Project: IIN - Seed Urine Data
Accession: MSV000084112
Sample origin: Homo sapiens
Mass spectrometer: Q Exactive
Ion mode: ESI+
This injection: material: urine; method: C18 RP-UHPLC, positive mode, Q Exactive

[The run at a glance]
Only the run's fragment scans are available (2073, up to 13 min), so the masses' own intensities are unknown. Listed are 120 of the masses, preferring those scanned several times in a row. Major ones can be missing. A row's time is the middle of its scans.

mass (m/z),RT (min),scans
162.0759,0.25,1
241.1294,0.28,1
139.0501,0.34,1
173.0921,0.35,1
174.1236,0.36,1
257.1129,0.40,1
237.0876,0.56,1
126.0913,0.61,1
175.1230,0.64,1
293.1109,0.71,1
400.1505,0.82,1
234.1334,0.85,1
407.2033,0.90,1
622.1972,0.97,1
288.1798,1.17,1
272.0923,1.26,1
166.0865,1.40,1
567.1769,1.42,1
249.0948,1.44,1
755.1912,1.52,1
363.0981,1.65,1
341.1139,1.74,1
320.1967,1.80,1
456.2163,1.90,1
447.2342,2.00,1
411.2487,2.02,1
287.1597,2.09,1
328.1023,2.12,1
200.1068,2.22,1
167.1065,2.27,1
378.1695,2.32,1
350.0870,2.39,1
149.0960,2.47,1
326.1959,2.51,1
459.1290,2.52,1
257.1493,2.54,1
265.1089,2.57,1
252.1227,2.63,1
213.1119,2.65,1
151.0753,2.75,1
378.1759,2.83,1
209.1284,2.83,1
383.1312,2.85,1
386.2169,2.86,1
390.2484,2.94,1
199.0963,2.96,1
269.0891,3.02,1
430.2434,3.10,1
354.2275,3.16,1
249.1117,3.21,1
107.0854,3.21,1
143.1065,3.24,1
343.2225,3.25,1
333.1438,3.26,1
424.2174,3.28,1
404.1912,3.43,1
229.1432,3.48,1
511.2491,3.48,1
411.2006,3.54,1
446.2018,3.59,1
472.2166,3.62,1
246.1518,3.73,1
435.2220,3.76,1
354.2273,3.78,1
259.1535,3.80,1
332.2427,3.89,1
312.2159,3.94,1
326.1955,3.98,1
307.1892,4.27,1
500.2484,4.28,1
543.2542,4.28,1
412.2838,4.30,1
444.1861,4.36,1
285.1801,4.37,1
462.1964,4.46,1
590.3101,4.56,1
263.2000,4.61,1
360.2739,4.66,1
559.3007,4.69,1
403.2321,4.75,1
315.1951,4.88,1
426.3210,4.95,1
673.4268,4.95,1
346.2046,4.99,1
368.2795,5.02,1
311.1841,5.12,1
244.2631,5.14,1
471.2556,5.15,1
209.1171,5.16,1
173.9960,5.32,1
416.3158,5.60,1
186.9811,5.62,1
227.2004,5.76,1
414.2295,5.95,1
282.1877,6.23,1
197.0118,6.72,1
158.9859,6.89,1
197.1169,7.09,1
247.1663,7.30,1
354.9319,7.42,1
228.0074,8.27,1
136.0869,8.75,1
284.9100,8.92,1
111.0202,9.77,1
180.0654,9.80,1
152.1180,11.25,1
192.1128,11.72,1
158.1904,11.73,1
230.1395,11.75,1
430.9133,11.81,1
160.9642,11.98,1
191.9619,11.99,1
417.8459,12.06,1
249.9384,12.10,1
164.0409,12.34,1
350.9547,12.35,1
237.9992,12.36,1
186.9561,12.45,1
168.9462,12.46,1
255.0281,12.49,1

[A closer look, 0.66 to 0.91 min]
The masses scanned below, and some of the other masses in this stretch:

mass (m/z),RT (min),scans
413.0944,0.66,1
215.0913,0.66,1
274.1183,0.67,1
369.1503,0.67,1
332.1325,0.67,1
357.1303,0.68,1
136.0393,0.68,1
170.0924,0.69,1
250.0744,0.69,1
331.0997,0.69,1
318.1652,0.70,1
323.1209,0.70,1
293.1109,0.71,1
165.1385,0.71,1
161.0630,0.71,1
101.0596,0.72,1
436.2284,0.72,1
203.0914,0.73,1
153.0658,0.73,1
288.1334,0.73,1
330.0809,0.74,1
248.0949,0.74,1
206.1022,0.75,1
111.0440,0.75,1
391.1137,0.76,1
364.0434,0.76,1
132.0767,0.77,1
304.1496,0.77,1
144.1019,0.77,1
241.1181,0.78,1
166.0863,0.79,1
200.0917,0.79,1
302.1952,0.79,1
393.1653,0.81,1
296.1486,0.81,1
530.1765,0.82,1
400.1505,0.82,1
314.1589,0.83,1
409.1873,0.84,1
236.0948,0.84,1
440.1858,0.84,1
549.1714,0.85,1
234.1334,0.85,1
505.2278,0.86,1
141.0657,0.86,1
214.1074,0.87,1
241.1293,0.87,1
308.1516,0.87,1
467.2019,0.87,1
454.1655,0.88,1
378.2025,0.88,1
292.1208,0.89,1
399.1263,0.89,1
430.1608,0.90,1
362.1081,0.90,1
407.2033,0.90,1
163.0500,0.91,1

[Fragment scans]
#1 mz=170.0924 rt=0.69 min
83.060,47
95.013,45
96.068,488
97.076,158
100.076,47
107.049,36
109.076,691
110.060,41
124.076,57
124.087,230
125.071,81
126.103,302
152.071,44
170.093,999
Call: Ion formula C7H12N3O2+; adduct and structure open.
Assigned peaks:
83.060 = C4H7N2+ loss of C3H5NO2
95.013 = C5H3O2+ loss of C2H9N3
97.076 = C5H9N2+ loss of C2H3NO2
100.076 = C5H10NO+ loss of C2H2N2O
109.076 = C6H9N2+ loss of CH3NO2
110.060 = C6H8NO+ loss of CH4N2O
124.087 = C6H10N3+ loss of CH2O2
125.071 = C6H9N2O+ loss of CH3NO
126.103 = C6H12N3+ loss of CO2
170.093 = C7H12N3O2+ (precursor)

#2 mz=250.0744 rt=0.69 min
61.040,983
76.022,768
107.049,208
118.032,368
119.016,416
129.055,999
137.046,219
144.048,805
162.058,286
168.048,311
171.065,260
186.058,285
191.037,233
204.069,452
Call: C9H16NO5S+; most likely C9H15NO5S as [M+H]+. No structure assigned. Likely class: Carboxylic acids and derivatives.
Structure candidates for C9H15NO5S [M+H]+, most likely first:
CC(=O)NC(CSCC(C)C(=O)O)C(=O)O, p=15%
3-[(2R)-2-acetamido-2-carboxyethyl]sulfanylbutanoic acid, CC(=O)NC(CSC(C)CC(=O)O)C(=O)O, p=10%
not listed, p=75%
Assigned peaks:
76.022 = C2H6NS+
107.049 = C7H7O+
118.032 = C4H8NOS+
119.016 = C4H7O2S+
129.055 = C6H9O3+
144.048 = C6H10NOS+
162.058 = C6H12NO2S+ loss of C3H4O3
168.048 = C8H10NOS+
171.065 = C8H11O4+ loss of CH5NOS
186.058 = C8H12NO2S+ loss of CH2O2 + H2O
191.037 = C7H11O4S+ loss of C2H5NO
204.069 = C8H14NO3S+ loss of CH2O2

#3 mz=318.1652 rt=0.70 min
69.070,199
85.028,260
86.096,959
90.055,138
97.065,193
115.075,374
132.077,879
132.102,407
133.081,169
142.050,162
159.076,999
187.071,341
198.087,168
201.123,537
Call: C13H24N3O6+; most likely C13H23N3O6 as [M+H]+. No structure assigned.
Assigned peaks:
69.070 = C5H9+
85.028 = C4H5O2+
86.096 = C5H12N+
90.055 = C3H8NO2+
97.065 = C6H9O+
115.075 = C6H11O2+
132.077 = C4H10N3O2+
132.102 = C6H14NO2+
142.050 = C6H8NO3+
159.076 = C6H11N2O3+
187.071 = C7H11N2O4+
198.087 = C8H12N3O3+
201.123 = C9H17N2O3+

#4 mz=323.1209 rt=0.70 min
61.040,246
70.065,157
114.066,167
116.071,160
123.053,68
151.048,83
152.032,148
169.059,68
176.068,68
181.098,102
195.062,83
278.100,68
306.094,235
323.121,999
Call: C13H20N2NaO6+; most likely C13H20N2O6 as [M+Na]+. No structure assigned.
Assigned peaks:
70.065 = C4H8N+
116.071 = C5H10NO2+
123.053 = C4H8N2NaO+
151.048 = C5H8N2NaO2+
152.032 = C5H7NNaO3+
169.059 = C5H10N2NaO3+
176.068 = C8H11NNaO2+
181.098 = C9H13N2O2+
195.062 = C8H12NaO4+
278.100 = C12H17NNaO5+ loss of CH3NO
306.094 = C13H17NNaO6+ loss of NH3
323.121 = C13H20N2NaO6+ (precursor)

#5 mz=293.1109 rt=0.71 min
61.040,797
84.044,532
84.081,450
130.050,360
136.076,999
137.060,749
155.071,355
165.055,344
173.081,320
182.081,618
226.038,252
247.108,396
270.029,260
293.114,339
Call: By mass alone: 155.071 C8H11O3+, 136.076 C8H10NO+, 130.050 C5H8NO3+, 84.081 C5H10N+, 84.044 C4H6NO+. No confident formula. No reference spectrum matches.

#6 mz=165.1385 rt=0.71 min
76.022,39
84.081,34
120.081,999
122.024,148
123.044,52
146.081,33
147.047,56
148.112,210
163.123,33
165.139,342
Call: Ion formula C10H17N2+; adduct and structure open.
Assigned peaks:
120.081 = C8H10N+ loss of C2H7N
148.112 = C10H14N+ loss of NH3
165.139 = C10H17N2+ (precursor)

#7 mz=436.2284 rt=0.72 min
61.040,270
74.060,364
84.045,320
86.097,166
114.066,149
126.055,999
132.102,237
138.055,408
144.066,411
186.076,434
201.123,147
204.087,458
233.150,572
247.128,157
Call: C18H34N3O9+; most likely C18H33N3O9 as [M+H]+. No structure assigned. Likely class: Organooxygen compounds.
Structure candidates for C18H33N3O9 [M+H]+, most likely first:
CC(=O)NC1C(OC(C)C(N)C(=O)NC(CC(C)C)C(=O)O)OC(CO)C(O)C1O (in silico), p=10%
CCC(C)C(NC(=O)C(N)C(C)OC1OC(CO)C(O)C(O)C1NC(C)=O)C(=O)O (in silico), p=6%
not listed, p=84%
Assigned peaks:
74.060 = C3H8NO+
84.045 = C4H6NO+
86.097 = C5H12N+
114.066 = C4H8N3O+
126.055 = C6H8NO2+
132.102 = C6H14NO2+
138.055 = C7H8NO2+
144.066 = C6H10NO3+
186.076 = C8H12NO4+
201.123 = C9H17N2O3+
204.087 = C8H14NO5+
233.150 = C10H21N2O4+
247.128 = C10H19N2O5+

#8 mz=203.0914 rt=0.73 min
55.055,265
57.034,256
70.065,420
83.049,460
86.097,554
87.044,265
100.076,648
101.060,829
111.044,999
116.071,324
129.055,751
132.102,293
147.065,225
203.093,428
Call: Losses from the precursor: C6H10O4 to 57.034. By mass alone: 147.065 C6H11O4+, 129.055 C6H9O3+, 111.044 C6H7O2+, 101.060 C5H9O2+, 100.076 C5H10NO+, 87.044 C4H7O2+, 83.049 C5H7O+, 70.065 C4H8N+, 57.034 C3H5O+, 55.055 C4H7+. No confident formula. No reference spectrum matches.

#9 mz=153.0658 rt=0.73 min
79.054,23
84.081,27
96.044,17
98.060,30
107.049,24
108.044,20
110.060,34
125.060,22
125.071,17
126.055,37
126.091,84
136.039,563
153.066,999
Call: Ion formula C7H9N2O2+; adduct and structure open.
Assigned peaks:
79.054 = C6H7+ loss of CH2N2O2
98.060 = C5H8NO+ loss of C2HNO
110.060 = C6H8NO+ loss of HNCO
126.055 = C6H8NO2+ loss of HCN
136.039 = C7H6NO2+ loss of NH3
153.066 = C7H9N2O2+ (precursor)

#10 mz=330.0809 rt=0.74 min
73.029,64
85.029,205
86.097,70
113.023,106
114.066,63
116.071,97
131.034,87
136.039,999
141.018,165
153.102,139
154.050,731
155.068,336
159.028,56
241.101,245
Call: C13H16NO9+; most likely C13H15NO9 as [M+H]+. No structure assigned. Likely class: Organooxygen compounds.
Assigned peaks:
73.029 = C3H5O2+
85.029 = C4H5O2+
86.097 = C5H12N+
113.023 = C5H5O3+
116.071 = C5H10NO2+
131.034 = C5H7O4+
136.039 = C7H6NO2+
141.018 = C6H5O4+
154.050 = C7H8NO3+
159.028 = C6H7O5+

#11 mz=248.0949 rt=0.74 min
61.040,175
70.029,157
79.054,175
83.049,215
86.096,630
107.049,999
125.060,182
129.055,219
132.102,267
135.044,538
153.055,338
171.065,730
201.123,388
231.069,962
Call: Ion formula C10H18NO4S+; adduct and structure open.
Assigned peaks:
79.054 = C6H7+
83.049 = C5H7O+
107.049 = C7H7O+
125.060 = C7H9O2+
129.055 = C6H9O3+
135.044 = C8H7O2+
153.055 = C8H9O3+
171.065 = C8H11O4+ loss of C2H7NS
231.069 = C10H15O4S+ loss of NH3

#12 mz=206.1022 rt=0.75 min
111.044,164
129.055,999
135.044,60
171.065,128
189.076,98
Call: Ion formula C8H16NO5+; adduct and structure open.
Assigned peaks:
111.044 = C6H7O2+
129.055 = C6H9O3+ loss of C2H7NO2
135.044 = C8H7O2+
171.065 = C8H11O4+ loss of H2O + NH3
189.076 = C8H13O5+ loss of NH3

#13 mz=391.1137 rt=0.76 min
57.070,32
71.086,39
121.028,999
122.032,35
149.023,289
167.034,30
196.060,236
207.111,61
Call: Ion formula C18H19N2O8+; adduct and structure open.
Assigned peaks:
121.028 = C7H5O2+
149.023 = C8H5O3+
196.060 = C9H10NO4+

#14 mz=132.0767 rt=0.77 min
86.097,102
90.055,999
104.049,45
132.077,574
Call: [M+H]+ of C4H9N3O2; best candidate, uncertain: Creatine, CN(CC(=O)O)C(=N)N.
Structure candidates for C4H9N3O2 [M+H]+, most likely first:
Creatine, CN(CC(=O)O)C(=N)N, p=65%
not listed, p=35%
Assigned peaks:
90.055 = C3H8NO2+ loss of CH2N2
132.077 = C4H10N3O2+ (precursor)

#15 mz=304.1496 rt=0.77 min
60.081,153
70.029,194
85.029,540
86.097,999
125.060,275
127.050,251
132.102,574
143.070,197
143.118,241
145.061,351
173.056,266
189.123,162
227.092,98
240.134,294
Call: C12H22N3O6+; most likely C12H21N3O6 as [M+H]+. No structure assigned.
Assigned peaks:
60.081 = C3H10N+
70.029 = C3H4NO+
85.029 = C4H5O2+
86.097 = C5H12N+
125.060 = C7H9O2+
127.050 = C5H7N2O2+
132.102 = C6H14NO2+
143.070 = C7H11O3+
143.118 = C7H15N2O+
145.061 = C5H9N2O3+
173.056 = C6H9N2O4+
189.123 = C8H17N2O3+
227.092 = C11H15O5+ loss of CH7N3O
240.134 = C11H18N3O3+ loss of CH2O2 + H2O

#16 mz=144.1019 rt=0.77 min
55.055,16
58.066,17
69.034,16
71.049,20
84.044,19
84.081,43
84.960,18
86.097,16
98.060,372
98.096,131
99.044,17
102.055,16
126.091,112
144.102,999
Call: Ion formula C7H14NO2+; adduct and structure open.
Assigned peaks:
55.055 = C4H7+ loss of C3H7NO2
58.066 = C3H8N+ loss of C4H6O2
69.034 = C4H5O+ loss of C3H9NO
71.049 = C4H7O+ loss of C3H7NO
84.044 = C4H6NO+ loss of C3H8O
84.081 = C5H10N+ loss of C2H4O2
86.097 = C5H12N+ loss of C2H2O2
98.060 = C5H8NO+ loss of C2H6O
98.096 = C6H12N+ loss of CH2O2
99.044 = C5H7O2+ loss of C2H7N
102.055 = C4H8NO2+ loss of C3H6
126.091 = C7H12NO+ loss of H2O
144.102 = C7H14NO2+ (precursor)

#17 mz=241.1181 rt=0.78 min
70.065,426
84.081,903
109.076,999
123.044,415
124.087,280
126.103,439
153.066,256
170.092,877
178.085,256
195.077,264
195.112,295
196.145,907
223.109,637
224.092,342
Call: Ion formula C11H17N2O4+; adduct and structure open.
Assigned peaks:
70.065 = C4H8N+
84.081 = C5H10N+
109.076 = C6H9N2+
123.044 = C7H7O2+
153.066 = C7H9N2O2+ loss of C4H8O2
178.085 = C10H12NO2+ loss of CH5NO2
195.077 = C9H11N2O3+ loss of C2H6O
195.112 = C10H15N2O2+ loss of CH2O2
224.092 = C11H14NO4+ loss of NH3

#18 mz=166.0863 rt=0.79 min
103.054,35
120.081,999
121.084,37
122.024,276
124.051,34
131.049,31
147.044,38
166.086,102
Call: Ion formula C9H12NO2+; adduct and structure open.
Assigned peaks:
120.081 = C8H10N+ loss of CH2O2
122.024 = C6H4NO2+ loss of C3H8
166.086 = C9H12NO2+ (precursor)

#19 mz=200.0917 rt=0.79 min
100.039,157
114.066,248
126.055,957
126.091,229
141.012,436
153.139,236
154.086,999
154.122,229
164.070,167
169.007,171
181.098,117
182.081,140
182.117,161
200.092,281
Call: Ion formula C9H14NO4+; adduct and structure open.
Assigned peaks:
100.039 = C4H6NO2+
126.055 = C6H8NO2+ loss of C3H6O2
126.091 = C7H12NO+ loss of C2H2O3
154.086 = C8H12NO2+ loss of CH2O2
164.070 = C9H10NO2+ loss of 2 H2O
182.081 = C9H12NO3+ loss of H2O
200.092 = C9H14NO4+ (precursor)

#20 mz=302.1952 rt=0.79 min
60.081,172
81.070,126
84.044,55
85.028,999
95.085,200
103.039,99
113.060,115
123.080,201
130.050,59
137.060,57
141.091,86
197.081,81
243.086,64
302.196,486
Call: [M+H]+ of CAR 8:1;O, C15H27NO5 (rule-based lipid annotation).
Assigned peaks:
60.081 = C3H10N+
81.070 = C6H9+
84.044 = C4H6NO+
85.028 = C4H5O2+
95.085 = C7H11+
103.039 = C4H7O3+
113.060 = C6H9O2+
123.080 = C8H11O+
130.050 = C5H8NO3+
137.060 = C8H9O2+
141.091 = C8H13O2+
302.196 = C15H28NO5+ (precursor)

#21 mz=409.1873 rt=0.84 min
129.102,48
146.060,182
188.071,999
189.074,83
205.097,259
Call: Ion formula C22H25N4O4+; adduct and structure open. Likely class: Indoles and derivatives.
Assigned peaks:
129.102 = C6H13N2O+
146.060 = C9H8NO+
188.071 = C11H10NO2+
205.097 = C11H13N2O2+

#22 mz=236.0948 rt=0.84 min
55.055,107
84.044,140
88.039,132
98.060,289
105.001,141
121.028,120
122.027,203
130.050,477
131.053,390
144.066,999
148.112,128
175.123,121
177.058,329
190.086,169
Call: C9H18NO4S+; most likely C9H17NO4S as [M+H]+. No structure assigned.
Structure candidates for C9H17NO4S [M+H]+, most likely first:
2-acetamido-3-(4-hydroxybutan-2-ylsulfanyl)propanoic acid, CC(=O)NC(CSC(C)CCO)C(=O)O, p=12%
CC(=O)NC(CSCC(C)CO)C(=O)O, p=5%
not listed, p=83%
Assigned peaks:
55.055 = C4H7+
84.044 = C4H6NO+
88.039 = C3H6NO2+
98.060 = C5H8NO+
105.001 = C3H5O2S+
121.028 = C7H5O2+
122.027 = C3H8NO2S+
130.050 = C5H8NO3+
131.053 = C6H11OS+
144.066 = C6H10NO3+ loss of C3H8OS
177.058 = C7H13O3S+ loss of C2H5NO

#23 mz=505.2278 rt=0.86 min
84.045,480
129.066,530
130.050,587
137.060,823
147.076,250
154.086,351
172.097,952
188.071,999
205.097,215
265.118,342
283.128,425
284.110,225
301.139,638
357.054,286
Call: C24H33N4O8+; most likely C24H32N4O8 as [M+H]+. No structure assigned.
Assigned peaks:
84.045 = C4H6NO+
129.066 = C5H9N2O2+
130.050 = C5H8NO3+
137.060 = C8H9O2+
147.076 = C5H11N2O3+
154.086 = C8H12NO2+
172.097 = C8H14NO3+
188.071 = C11H10NO2+
205.097 = C11H13N2O2+
265.118 = C13H17N2O4+
283.128 = C13H19N2O5+
284.110 = C11H16N4O5+•
301.139 = C13H21N2O6+

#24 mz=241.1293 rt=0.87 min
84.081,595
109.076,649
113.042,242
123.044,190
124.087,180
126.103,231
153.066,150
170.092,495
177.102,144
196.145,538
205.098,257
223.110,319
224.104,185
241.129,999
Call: Anserine, Cn1cncc1CC(NC(=O)CCN)C(=O)O or a close isomer (C10H16N4O3, [M+H]+).
Structure candidates for C10H16N4O3 [M+H]+, most likely first:
Anserine, Cn1cncc1CC(NC(=O)CCN)C(=O)O, p=33%
Balenine, Cn1cnc(CC(NC(=O)CCN)C(=O)O)c1, p=4%
not listed, p=63%
Assigned peaks:
84.081 = C5H10N+
109.076 = C6H9N2+
123.044 = C7H7O2+
124.087 = C6H10N3+
126.103 = C6H12N3+
153.066 = C7H9N2O2+ loss of C3H8N2O
170.092 = C7H12N3O2+ loss of C3H5NO
241.129 = C10H17N4O3+ (precursor)

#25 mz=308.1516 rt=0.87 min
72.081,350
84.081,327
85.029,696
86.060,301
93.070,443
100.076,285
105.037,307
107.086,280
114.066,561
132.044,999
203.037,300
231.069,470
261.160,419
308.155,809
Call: By mass alone: 114.066 C4H8N3O+, 107.086 C8H11+, 100.076 C5H10NO+, 93.070 C7H9+, 86.060 C4H8NO+, 85.029 C4H5O2+, 84.081 C5H10N+, 72.081 C4H10N+. No confident formula. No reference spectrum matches.

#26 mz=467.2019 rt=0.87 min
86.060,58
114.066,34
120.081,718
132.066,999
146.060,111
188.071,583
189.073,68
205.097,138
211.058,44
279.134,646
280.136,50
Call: By mass alone: 132.066 C5H10NO3+, 120.081 C8H10N+, 86.060 C4H8NO+. Tentative formulas, best first: C23H35N2O4S2+ 0.09. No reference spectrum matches.

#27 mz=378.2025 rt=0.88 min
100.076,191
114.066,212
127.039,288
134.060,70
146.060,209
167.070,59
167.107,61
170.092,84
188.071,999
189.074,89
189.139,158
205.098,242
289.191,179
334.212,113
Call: Losses from the precursor: CO2 to 334.212. Tentative formulas, best first: C19H28N3O5+ 0.83. If right, neutral C19H27N3O5, [M+H]+. If C19H28N3O5+: peaks explained: 334.212 C18H28N3O3+, 289.191 C17H25N2O2+, 205.098 C11H13N2O2+, 189.139 C12H17N2+, 188.071 C11H10NO2+, 170.092 C7H12N3O2+, 167.107 C10H15O2+, 167.070 C9H11O3+, 146.060 C9H8NO+, 134.060 C8H8NO+, 127.039 C6H7O3+, 114.066 C4H8N3O+, 100.076 C5H10NO+. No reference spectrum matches.

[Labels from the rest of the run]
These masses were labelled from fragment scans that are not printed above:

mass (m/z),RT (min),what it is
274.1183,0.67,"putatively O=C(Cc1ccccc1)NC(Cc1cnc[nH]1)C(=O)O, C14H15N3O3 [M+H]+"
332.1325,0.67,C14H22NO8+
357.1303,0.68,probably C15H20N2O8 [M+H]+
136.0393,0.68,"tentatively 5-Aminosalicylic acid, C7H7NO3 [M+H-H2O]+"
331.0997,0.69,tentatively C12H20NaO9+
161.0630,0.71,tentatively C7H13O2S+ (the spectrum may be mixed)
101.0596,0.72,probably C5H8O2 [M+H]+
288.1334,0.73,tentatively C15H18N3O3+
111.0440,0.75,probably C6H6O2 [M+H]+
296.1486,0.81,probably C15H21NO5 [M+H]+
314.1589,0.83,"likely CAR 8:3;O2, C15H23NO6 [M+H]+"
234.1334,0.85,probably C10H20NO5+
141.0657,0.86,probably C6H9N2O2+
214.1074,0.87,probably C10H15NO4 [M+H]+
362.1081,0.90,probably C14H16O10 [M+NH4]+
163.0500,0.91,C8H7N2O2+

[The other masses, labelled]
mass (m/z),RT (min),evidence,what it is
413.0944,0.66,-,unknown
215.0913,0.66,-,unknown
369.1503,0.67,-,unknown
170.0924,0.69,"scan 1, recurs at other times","C7H12N3O2+ (perhaps background, or a peak's tail)"
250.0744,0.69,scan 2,probably C9H15NO5S [M+H]+
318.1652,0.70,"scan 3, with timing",probably [M+NH4]+ of the molecule that gives 323.1209 (C13H20N2O6)
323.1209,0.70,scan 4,probably C13H20N2O6 [M+Na]+
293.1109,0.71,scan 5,unknown
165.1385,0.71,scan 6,C10H17N2+
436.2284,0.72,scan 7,probably C18H33N3O9 [M+H]+
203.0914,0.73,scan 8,unknown
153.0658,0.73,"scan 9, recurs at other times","C7H9N2O2+ (perhaps background, or a peak's tail)"
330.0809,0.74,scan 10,probably C13H15NO9 [M+H]+
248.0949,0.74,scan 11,C10H18NO4S+
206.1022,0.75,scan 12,C8H16NO5+
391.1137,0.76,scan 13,C18H19N2O8+
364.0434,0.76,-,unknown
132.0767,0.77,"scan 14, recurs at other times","tentatively Creatine, C4H9N3O2 [M+H]+ (perhaps background, or a peak's tail)"
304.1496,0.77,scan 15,probably C12H21N3O6 [M+H]+
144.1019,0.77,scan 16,C7H14NO2+
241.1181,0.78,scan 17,C11H17N2O4+
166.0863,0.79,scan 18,C9H12NO2+
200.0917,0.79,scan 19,C9H14NO4+
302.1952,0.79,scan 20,"CAR 8:1;O, C15H27NO5 [M+H]+"
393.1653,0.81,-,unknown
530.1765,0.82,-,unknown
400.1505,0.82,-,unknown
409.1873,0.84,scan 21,C22H25N4O4+
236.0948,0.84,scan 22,probably C9H17NO4S [M+H]+
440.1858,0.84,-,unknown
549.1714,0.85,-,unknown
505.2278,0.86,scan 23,probably C24H32N4O8 [M+H]+
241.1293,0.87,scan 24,"Anserine or an isomer, C10H16N4O3 [M+H]+"
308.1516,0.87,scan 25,unknown
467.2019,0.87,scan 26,unknown
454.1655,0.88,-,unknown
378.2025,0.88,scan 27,unknown
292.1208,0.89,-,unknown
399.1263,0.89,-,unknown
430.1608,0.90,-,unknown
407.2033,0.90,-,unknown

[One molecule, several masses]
- At 0.70 min, 2 masses probably come from one molecule, C13H20N2O6: 323.1209 [M+Na]+ and 318.1652 [M+NH4]+.